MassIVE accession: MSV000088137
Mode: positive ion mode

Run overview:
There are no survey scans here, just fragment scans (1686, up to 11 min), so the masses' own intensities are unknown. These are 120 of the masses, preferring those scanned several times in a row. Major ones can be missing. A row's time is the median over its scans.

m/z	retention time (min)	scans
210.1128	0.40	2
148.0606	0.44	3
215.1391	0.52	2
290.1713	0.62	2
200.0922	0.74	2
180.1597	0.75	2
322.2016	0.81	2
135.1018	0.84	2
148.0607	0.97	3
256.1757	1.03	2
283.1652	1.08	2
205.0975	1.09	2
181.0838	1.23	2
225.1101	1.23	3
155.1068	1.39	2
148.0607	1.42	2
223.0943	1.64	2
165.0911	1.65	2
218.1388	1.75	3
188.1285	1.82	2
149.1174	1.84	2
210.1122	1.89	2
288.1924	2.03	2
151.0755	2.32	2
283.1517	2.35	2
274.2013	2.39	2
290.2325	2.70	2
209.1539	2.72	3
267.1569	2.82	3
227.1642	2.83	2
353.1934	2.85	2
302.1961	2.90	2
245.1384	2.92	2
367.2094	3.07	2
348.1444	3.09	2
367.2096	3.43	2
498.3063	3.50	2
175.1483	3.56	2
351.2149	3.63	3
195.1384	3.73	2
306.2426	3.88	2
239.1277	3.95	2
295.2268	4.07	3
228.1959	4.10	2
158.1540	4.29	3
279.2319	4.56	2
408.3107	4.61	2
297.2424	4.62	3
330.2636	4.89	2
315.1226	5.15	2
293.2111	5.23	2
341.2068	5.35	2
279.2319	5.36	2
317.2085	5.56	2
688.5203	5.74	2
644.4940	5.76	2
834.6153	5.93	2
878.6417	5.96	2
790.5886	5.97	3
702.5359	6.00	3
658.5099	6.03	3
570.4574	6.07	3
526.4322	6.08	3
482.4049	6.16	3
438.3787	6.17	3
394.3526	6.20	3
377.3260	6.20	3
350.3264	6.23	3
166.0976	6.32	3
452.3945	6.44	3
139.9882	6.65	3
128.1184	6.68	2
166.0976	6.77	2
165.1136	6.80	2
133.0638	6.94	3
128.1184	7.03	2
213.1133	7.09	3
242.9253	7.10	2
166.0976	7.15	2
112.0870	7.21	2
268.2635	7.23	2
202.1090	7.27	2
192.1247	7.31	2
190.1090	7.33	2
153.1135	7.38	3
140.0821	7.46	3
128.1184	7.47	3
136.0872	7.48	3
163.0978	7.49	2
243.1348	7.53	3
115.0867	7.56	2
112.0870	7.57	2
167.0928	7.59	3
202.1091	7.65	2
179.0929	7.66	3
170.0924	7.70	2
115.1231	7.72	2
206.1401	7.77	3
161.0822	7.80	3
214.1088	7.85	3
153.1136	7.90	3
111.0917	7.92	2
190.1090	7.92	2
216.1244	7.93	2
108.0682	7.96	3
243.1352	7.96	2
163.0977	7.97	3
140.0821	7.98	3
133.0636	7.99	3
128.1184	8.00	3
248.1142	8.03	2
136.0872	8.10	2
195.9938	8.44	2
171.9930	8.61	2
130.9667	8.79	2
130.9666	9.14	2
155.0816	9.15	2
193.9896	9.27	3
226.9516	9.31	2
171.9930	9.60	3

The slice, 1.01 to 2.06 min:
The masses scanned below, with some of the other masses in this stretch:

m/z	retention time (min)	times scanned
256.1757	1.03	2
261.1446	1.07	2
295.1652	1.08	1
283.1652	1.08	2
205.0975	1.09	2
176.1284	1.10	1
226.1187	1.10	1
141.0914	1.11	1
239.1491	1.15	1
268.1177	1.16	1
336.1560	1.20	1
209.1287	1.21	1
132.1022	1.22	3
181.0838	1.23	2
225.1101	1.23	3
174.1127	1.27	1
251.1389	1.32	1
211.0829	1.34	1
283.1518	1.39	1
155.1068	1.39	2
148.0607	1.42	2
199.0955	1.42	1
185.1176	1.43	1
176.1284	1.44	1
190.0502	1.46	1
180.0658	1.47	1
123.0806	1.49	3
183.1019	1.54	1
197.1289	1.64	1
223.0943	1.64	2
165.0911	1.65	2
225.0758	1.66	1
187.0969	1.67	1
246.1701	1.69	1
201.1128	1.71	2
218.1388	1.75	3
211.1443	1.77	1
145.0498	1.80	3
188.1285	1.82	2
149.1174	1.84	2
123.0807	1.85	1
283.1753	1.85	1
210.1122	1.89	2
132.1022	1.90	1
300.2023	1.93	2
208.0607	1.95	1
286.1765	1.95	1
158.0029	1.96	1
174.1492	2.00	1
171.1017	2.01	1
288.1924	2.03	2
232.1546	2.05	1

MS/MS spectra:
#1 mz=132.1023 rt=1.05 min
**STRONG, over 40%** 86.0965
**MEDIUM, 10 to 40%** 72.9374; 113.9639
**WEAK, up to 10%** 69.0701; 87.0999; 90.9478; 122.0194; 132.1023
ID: Ion formula C6H14NO2+; adduct and structure open. Class: Carboxylic acids and derivatives. May be an in-source fragment.
Fragment ions:
132.1023: C6H14NO2+ precursor
86.0965: C5H12N+ (loss of CH2O2)
69.0701: C5H9+ (loss of CH5NO2)

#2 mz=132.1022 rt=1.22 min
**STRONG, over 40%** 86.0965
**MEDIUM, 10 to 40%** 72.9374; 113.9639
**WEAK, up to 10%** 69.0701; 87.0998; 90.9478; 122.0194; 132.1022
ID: C6H14NO2+; most likely C6H13NO2 as [M+H]+. No structure assigned. Class: Carboxylic acids and derivatives.
Fragment ions:
132.1022: C6H14NO2+ precursor
86.0965: C5H12N+ (loss of CH2O2)
69.0701: C5H9+ (loss of CH5NO2)
Ranked candidates for C6H13NO2 [M+H]+:
0.23 Leucine, CC(C)CC(N)C(=O)O
0.12 Isoleucine, CCC(C)C(N)C(=O)O
0.05 Norleucine, CCCCC(N)C(=O)O
0.60 something else

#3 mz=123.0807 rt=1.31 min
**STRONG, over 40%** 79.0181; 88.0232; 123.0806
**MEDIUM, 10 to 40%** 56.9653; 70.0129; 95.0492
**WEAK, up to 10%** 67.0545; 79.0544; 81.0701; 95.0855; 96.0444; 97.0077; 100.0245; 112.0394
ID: C8H11O+; most likely C8H10O as [M+H]+. No structure assigned.
Fragment ions:
123.0806: C8H11O+ precursor
95.0855: C7H11+ (loss of CO)
95.0492: C6H7O+ (loss of C2H4)
81.0701: C6H9+ (loss of C2H2O)
79.0544: C6H7+ (loss of C2H4O)
79.0181: C5H3O+ (loss of C3H8)
67.0545: C5H7+ (loss of C3H4O)

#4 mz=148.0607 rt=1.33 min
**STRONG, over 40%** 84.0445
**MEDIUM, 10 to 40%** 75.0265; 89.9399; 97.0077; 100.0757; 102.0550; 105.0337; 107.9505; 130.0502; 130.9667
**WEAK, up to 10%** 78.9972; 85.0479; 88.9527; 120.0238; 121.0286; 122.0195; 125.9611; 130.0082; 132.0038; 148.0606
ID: glutamic acid, NC(CCC(=O)O)C(=O)O; C5H9NO4, [M+H]+. No standard was run. Class: Carboxylic acids and derivatives.
Fragment ions:
148.0606: C5H10NO4+ precursor
130.0502: C5H8NO3+ (loss of H2O)
102.0550: C4H8NO2+ (loss of CH2O2)
84.0445: C4H6NO+ (loss of CH2O2 + H2O)
Ranked candidates for C5H9NO4 [M+H]+:
0.92 glutamic acid, NC(CCC(=O)O)C(=O)O
0.08 something else

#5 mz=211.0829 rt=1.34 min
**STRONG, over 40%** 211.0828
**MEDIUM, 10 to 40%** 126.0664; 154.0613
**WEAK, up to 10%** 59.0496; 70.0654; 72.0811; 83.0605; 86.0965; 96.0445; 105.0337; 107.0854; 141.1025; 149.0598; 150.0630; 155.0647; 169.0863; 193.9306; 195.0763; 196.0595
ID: C8H11N4O3+; most likely C8H10N4O3 as [M+H]+. No structure assigned. Class: Imidazopyrimidines.
Fragment ions:
211.0828: C8H11N4O3+ precursor
154.0613: C6H8N3O2+ (loss of C2H3NO)
126.0664: C5H8N3O+ (loss of C3H3NO2)
96.0445: C5H6NO+ (loss of C3H5N3O2)
83.0605: C4H7N2+ (loss of C4H4N2O3)
70.0654: C4H8N+ (loss of C4H3N3O3)
59.0496: C3H7O+ (loss of C5H4N4O2)
Ranked candidates for C8H10N4O3 [M+H]+:
0.41 1,3,7-trimethyluric acid, Cn1c(=O)c2c(nc(O)n2C)n(C)c1=O
0.12 1,7,9-trimethyl-3H-purine-2,6,8-trione, Cn1c(=O)[nH]c2c(c1=O)n(C)c(=O)n2C
0.10 1,3,9-trimethyluric acid, Cn1c(=O)c2[nH]c(=O)n(C)c2n(C)c1=O
0.37 something else

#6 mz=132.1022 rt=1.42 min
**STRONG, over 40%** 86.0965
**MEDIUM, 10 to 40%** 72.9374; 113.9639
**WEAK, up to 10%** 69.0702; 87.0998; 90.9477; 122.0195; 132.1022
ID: C6H14NO2+; most likely C6H13NO2 as [M+H]+. No structure assigned. Class: Carboxylic acids and derivatives.
Fragment ions:
132.1022: C6H14NO2+ precursor
86.0965: C5H12N+ (loss of CH2O2)
69.0702: C5H9+ (loss of CH5NO2)
Ranked candidates for C6H13NO2 [M+H]+:
0.23 Leucine, CC(C)CC(N)C(=O)O
0.12 Isoleucine, CCC(C)C(N)C(=O)O
0.05 Norleucine, CCCCC(N)C(=O)O
0.60 something else

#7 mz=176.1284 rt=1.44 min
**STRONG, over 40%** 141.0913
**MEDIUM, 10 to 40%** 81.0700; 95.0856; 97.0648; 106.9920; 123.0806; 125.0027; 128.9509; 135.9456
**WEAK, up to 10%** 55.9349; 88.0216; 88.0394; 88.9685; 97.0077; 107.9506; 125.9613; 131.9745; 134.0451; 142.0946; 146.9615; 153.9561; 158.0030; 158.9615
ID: C8H18NO3+; most likely C8H14O3 as [M+NH4]+. No structure assigned.
Fragment ions:
141.0913: C8H13O2+ (loss of H2O + NH3)
123.0806: C8H11O+ (loss of 2 H2O + NH3)
97.0648: C6H9O+
95.0856: C7H11+
81.0700: C6H9+
Ranked candidates for C8H14O3 [M+NH4]+:
0.05 5-ethyl-5-[(1R)-1-hydroxyethyl]oxolan-2-one, CCC1(C(C)O)CCC(=O)O1
0.05 4-ethyl-5-oxohexanoic acid, CCC(CCC(=O)O)C(C)=O
0.04 6-(1-hydroxyethyl)-5-methyloxan-2-one, CC(O)C1OC(=O)CCC1C
0.86 something else

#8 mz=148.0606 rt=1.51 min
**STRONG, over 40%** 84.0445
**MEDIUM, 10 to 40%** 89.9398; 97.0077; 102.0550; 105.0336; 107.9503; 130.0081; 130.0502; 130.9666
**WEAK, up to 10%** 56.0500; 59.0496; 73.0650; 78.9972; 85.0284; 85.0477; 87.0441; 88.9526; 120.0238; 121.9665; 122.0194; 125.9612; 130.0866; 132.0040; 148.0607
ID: glutamic acid, NC(CCC(=O)O)C(=O)O; C5H9NO4, [M+H]+. No standard was run. Class: Carboxylic acids and derivatives.
Fragment ions:
148.0607: C5H10NO4+ precursor
130.0502: C5H8NO3+ (loss of H2O)
102.0550: C4H8NO2+ (loss of CH2O2)
87.0441: C4H7O2+ (loss of CH3NO2)
85.0284: C4H5O2+ (loss of CH5NO2)
84.0445: C4H6NO+ (loss of CH2O2 + H2O)
73.0650: C4H9O+ (loss of CHNO3)
59.0496: C3H7O+ (loss of C2H3NO3)
56.0500: C3H6N+ (loss of C2H4O4)
Ranked candidates for C5H9NO4 [M+H]+:
0.92 glutamic acid, NC(CCC(=O)O)C(=O)O
0.08 something else

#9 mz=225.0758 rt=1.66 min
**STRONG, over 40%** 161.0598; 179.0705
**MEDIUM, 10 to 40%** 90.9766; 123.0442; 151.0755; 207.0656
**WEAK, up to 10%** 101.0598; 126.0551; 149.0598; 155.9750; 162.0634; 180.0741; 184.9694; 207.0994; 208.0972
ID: C11H13O5+; most likely C11H12O5 as [M+H]+. No structure assigned.
Fragment ions:
207.0656: C11H11O4+ (loss of H2O)
179.0705: C10H11O3+ (loss of CH2O2)
161.0598: C10H9O2+ (loss of CH2O2 + H2O)
151.0755: C9H11O2+ (loss of C2H2O3)
149.0598: C9H9O2+ (loss of C2H4O3)
123.0442: C7H7O2+ (loss of C4H6O3)
101.0598: C5H9O2+ (loss of C6H4O3)

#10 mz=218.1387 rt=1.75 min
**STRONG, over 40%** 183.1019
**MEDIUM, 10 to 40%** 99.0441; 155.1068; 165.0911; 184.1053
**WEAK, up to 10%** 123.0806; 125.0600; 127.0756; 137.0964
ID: C10H20NO4+; most likely C10H16O4 as [M+NH4]+. No structure assigned.
Fragment ions:
183.1019: C10H15O3+ (loss of H2O + NH3)
165.0911: C10H13O2+ (loss of 2 H2O + NH3)
155.1068: C9H15O2+ (loss of CH5NO2)
137.0964: C9H13O+
127.0756: C7H11O2+ (loss of C3H9NO2)
125.0600: C7H9O2+
123.0806: C8H11O+
99.0441: C5H7O2+ (loss of C5H13NO2)
Ranked candidates for C10H16O4 [M+NH4]+:
0.18 6,9-dioxo-decanoic acid, CC(=O)CCC(=O)CCCCC(=O)O
0.82 something else

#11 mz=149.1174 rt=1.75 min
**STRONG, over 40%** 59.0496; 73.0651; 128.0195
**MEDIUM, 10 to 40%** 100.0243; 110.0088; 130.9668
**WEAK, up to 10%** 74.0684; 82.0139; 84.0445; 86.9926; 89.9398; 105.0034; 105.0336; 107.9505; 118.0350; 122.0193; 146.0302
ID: C7H17O3+; most likely C7H16O3 as [M+H]+. No structure assigned. Class: Organooxygen compounds.
Fragment ions:
73.0651: C4H9O+ (loss of C3H8O2)
59.0496: C3H7O+ (loss of C4H10O2)

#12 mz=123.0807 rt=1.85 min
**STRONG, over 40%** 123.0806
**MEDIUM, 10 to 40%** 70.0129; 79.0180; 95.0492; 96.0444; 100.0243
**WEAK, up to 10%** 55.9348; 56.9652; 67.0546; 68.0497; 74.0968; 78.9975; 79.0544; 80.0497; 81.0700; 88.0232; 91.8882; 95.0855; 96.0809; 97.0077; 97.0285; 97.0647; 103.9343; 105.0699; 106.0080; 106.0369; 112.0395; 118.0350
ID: Ion formula C8H11O+; adduct and structure open. May be an in-source fragment.
Fragment ions:
123.0806: C8H11O+ precursor
105.0699: C8H9+ (loss of H2O)
97.0647: C6H9O+ (loss of C2H2)
95.0855: C7H11+ (loss of CO)
95.0492: C6H7O+ (loss of C2H4)
81.0700: C6H9+ (loss of C2H2O)
79.0544: C6H7+ (loss of C2H4O)
79.0180: C5H3O+ (loss of C3H8)
67.0546: C5H7+ (loss of C3H4O)

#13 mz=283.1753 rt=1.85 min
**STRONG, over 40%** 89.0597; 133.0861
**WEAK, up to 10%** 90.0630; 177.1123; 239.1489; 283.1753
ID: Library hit: Hexaethylene glycol; C12H26O7; [M+H]+; OCCOCCOCCOCCOCCOCCO. Compound class: Organic oxygen compounds / Organooxygen compounds.
Fragment ions:
283.1753: C12H27O7+ precursor
239.1489: C10H23O6+ (loss of C2H4O)
177.1123: C8H17O4+ (piece *CCOCCOCCOCCO)
133.0861: C6H13O3+ (piece *CCOCCOCCO)
89.0597: C4H9O2+ (piece *CCOCCO)

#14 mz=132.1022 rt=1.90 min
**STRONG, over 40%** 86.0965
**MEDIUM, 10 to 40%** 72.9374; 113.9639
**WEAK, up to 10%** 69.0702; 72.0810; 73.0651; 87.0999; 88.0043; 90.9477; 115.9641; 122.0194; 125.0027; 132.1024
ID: C6H14NO2+; most likely C6H13NO2 as [M+H]+. No structure assigned. Class: Carboxylic acids and derivatives.
Fragment ions:
132.1024: C6H14NO2+ precursor
86.0965: C5H12N+ (loss of CH2O2)
73.0651: C4H9O+ (loss of C2H5NO)
72.0810: C4H10N+ (loss of C2H4O2)
69.0702: C5H9+ (loss of CH5NO2)
Ranked candidates for C6H13NO2 [M+H]+:
0.22 Leucine, CC(C)CC(N)C(=O)O
0.12 Isoleucine, CCC(C)C(N)C(=O)O
0.05 Norleucine, CCCCC(N)C(=O)O
0.61 something else

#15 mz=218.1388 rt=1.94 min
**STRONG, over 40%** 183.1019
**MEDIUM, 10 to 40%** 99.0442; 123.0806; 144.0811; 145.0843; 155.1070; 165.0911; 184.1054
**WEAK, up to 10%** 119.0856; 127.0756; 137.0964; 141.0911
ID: C10H20NO4+; most likely C10H16O4 as [M+NH4]+. No structure assigned.
Fragment ions:
183.1019: C10H15O3+ (loss of H2O + NH3)
165.0911: C10H13O2+ (loss of 2 H2O + NH3)
155.1070: C9H15O2+ (loss of CH5NO2)
141.0911: C8H13O2+ (loss of C2H7NO2)
137.0964: C9H13O+
127.0756: C7H11O2+ (loss of C3H9NO2)
123.0806: C8H11O+
119.0856: C9H11+
99.0442: C5H7O2+ (loss of C5H13NO2)
Ranked candidates for C10H16O4 [M+NH4]+:
0.44 6,9-dioxo-decanoic acid, CC(=O)CCC(=O)CCCCC(=O)O
0.56 something else

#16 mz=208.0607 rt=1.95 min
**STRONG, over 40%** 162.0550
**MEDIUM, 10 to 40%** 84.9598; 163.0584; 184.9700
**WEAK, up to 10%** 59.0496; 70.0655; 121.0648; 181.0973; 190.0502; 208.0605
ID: C10H10NO4+; most likely C10H9NO4 as [M+H]+. No structure assigned.
Fragment ions:
208.0605: C10H10NO4+ precursor
190.0502: C10H8NO3+ (loss of H2O)
162.0550: C9H8NO2+ (loss of CH2O2)
121.0648: C8H9O+ (loss of C2HNO3)

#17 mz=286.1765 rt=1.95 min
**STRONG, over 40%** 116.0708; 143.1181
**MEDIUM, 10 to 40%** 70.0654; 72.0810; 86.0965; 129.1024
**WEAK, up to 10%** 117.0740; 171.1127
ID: Tentatively Gly-Ile-Pro, CCC(C)C(NC(=O)CN)C(=O)N1CCCC1C(=O)O or a related isomer (C13H23N3O4, [M+H]+). Class: Carboxylic acids and derivatives.
Fragment ions:
171.1127: C8H15N2O2+ (loss of C5H9NO2)
143.1181: C7H15N2O+ (loss of C6H9NO3)
129.1024: C6H13N2O+ (loss of C7H11NO3)
116.0708: C5H10NO2+ (loss of C8H14N2O2)
86.0965: C5H12N+
72.0810: C4H10N+
70.0654: C4H8N+

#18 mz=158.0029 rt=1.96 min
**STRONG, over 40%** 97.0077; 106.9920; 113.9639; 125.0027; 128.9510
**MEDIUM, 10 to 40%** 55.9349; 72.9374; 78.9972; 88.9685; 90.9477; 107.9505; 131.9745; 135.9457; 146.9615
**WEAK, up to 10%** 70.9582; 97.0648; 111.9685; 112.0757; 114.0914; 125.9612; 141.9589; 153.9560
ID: Reads as iron adduct ion (FeC5H10O2+). This scan alone may not settle the call.

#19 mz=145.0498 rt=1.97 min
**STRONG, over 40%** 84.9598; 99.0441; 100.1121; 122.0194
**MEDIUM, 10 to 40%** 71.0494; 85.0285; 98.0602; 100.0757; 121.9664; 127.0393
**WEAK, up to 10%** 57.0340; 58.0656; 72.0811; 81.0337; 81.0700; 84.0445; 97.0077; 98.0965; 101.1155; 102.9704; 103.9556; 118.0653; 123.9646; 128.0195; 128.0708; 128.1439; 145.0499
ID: Ion formula C6H9O4+; adduct and structure open. Some main peaks are unassigned, so the spectrum may be mixed.

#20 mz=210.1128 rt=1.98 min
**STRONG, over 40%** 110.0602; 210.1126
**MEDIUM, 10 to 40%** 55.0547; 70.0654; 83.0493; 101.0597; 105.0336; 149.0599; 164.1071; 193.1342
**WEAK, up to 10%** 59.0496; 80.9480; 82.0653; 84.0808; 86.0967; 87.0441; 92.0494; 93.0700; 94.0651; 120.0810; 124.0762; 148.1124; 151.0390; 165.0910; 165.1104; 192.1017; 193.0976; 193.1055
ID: C11H16NO3+; most likely C11H15NO3 as [M+H]+. No structure assigned.
Fragment ions:
210.1126: C11H16NO3+ precursor
192.1017: C11H14NO2+ (loss of H2O)
165.0910: C10H13O2+ (loss of CH3NO)
164.1071: C10H14NO+ (loss of CH2O2)
151.0390: C8H7O3+ (loss of C3H9N)
149.0599: C9H9O2+ (loss of C2H7NO)
148.1124: C10H14N+ (loss of CH2O3)
124.0762: C7H10NO+ (loss of C4H6O2)
120.0810: C8H10N+ (loss of C3H6O3)
110.0602: C6H8NO+ (loss of C5H8O2)
105.0336: C7H5O+ (loss of C4H11NO2)
101.0597: C5H9O2+ (loss of C6H7NO)
94.0651: C6H8N+ (loss of C5H8O3)
93.0700: C7H9+ (loss of C4H7NO3)
92.0494: C6H6N+ (loss of C5H10O3)
87.0441: C4H7O2+ (loss of C7H9NO)
86.0967: C5H12N+ (loss of C6H4O3)
84.0808: C5H10N+ (loss of C6H6O3)
83.0493: C5H7O+ (loss of C6H9NO2)
82.0653: C5H8N+ (loss of C6H8O3)
70.0654: C4H8N+ (loss of C7H8O3)
59.0496: C3H7O+ (loss of C8H9NO2)
55.0547: C4H7+ (loss of C7H9NO3)

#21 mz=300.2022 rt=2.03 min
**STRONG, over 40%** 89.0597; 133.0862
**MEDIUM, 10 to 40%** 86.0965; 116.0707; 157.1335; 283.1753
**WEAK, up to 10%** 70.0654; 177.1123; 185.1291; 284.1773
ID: Elutes with scan 13, and the two masses fit one molecule, C12H26O7, as [M+H]+ there and [M+NH4]+ here. The ion is then C12H30NO7+.
Fragment ions:
283.1753: C12H27O7+ (loss of NH3)
133.0862: C6H13O3+
89.0597: C4H9O2+

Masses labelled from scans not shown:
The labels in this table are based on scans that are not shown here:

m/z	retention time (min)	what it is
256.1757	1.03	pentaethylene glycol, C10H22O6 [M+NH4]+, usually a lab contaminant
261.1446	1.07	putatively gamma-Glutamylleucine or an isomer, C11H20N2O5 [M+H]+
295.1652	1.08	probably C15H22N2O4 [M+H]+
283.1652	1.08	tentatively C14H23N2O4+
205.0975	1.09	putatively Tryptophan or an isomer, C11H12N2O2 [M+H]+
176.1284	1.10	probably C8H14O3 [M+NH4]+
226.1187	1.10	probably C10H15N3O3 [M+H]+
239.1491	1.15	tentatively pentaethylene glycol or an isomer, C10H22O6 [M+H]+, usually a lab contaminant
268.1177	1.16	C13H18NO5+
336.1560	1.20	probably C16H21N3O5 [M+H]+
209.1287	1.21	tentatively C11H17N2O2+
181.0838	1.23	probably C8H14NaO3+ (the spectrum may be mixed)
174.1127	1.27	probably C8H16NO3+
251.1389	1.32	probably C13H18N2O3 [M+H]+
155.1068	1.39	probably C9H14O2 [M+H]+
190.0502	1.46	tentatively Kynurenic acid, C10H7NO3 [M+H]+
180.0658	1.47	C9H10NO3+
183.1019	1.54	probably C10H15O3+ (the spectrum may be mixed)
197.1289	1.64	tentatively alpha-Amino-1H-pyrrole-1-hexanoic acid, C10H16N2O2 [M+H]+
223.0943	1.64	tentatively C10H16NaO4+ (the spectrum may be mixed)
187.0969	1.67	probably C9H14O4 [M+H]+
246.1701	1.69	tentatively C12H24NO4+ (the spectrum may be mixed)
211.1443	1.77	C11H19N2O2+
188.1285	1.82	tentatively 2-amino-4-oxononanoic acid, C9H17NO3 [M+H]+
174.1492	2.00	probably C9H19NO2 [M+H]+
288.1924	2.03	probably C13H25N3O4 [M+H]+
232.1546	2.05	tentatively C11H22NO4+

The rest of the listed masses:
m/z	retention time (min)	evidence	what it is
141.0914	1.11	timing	probably [M+H-H2O]+ of the molecule that gives 176.1284 (C8H14O3)
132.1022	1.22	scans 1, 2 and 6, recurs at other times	probably C6H13NO2 [M+H]+ (perhaps background, or a peak's tail)
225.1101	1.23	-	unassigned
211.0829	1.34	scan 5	probably C8H10N4O3 [M+H]+
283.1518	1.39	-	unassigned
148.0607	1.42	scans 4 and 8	glutamic acid, C5H9NO4 [M+H]+
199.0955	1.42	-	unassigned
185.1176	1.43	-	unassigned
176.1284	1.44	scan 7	probably C8H14O3 [M+NH4]+
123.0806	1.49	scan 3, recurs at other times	probably C8H10O [M+H]+ (perhaps background, or a peak's tail)
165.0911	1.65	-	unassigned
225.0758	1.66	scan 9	probably C11H12O5 [M+H]+
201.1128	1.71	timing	probably [M+H]+ of the molecule that gives 218.1388 (C10H16O4)
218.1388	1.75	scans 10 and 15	probably C10H16O4 [M+NH4]+
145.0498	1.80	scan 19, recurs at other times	probably C6H9O4+ (the spectrum may be mixed) (perhaps background, or a peak's tail)
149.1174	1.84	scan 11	probably C7H16O3 [M+H]+
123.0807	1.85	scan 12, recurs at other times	C8H11O+ (perhaps background, or a peak's tail)
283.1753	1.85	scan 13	putatively Hexaethylene glycol, C12H26O7 [M+H]+, usually a lab contaminant
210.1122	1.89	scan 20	probably C11H15NO3 [M+H]+
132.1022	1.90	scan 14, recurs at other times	probably C6H13NO2 [M+H]+ (perhaps background, or a peak's tail)
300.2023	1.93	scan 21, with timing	probably [M+NH4]+ of the molecule that gives 283.1753 (putatively Hexaethylene glycol), usually a lab contaminant
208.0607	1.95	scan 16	probably C10H9NO4 [M+H]+
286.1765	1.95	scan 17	tentatively Gly-Ile-Pro or an isomer, C13H23N3O4 [M+H]+
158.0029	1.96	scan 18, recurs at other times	probably an iron adduct ion (perhaps background, or a peak's tail)
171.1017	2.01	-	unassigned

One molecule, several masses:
- At 1.10 min, 2 masses probably come from one molecule, C8H14O3: 176.1284 [M+NH4]+ and 141.0914 [M+H-H2O]+.
- At 1.75 min, 2 masses probably come from one molecule, C10H16O4: 218.1388 [M+NH4]+ and 201.1128 [M+H]+.
- At 1.85 min, 2 masses probably come from one molecule, putatively Hexaethylene glycol (C12H26O7), usually a lab contaminant: 283.1753 [M+H]+ and 300.2023 [M+NH4]+.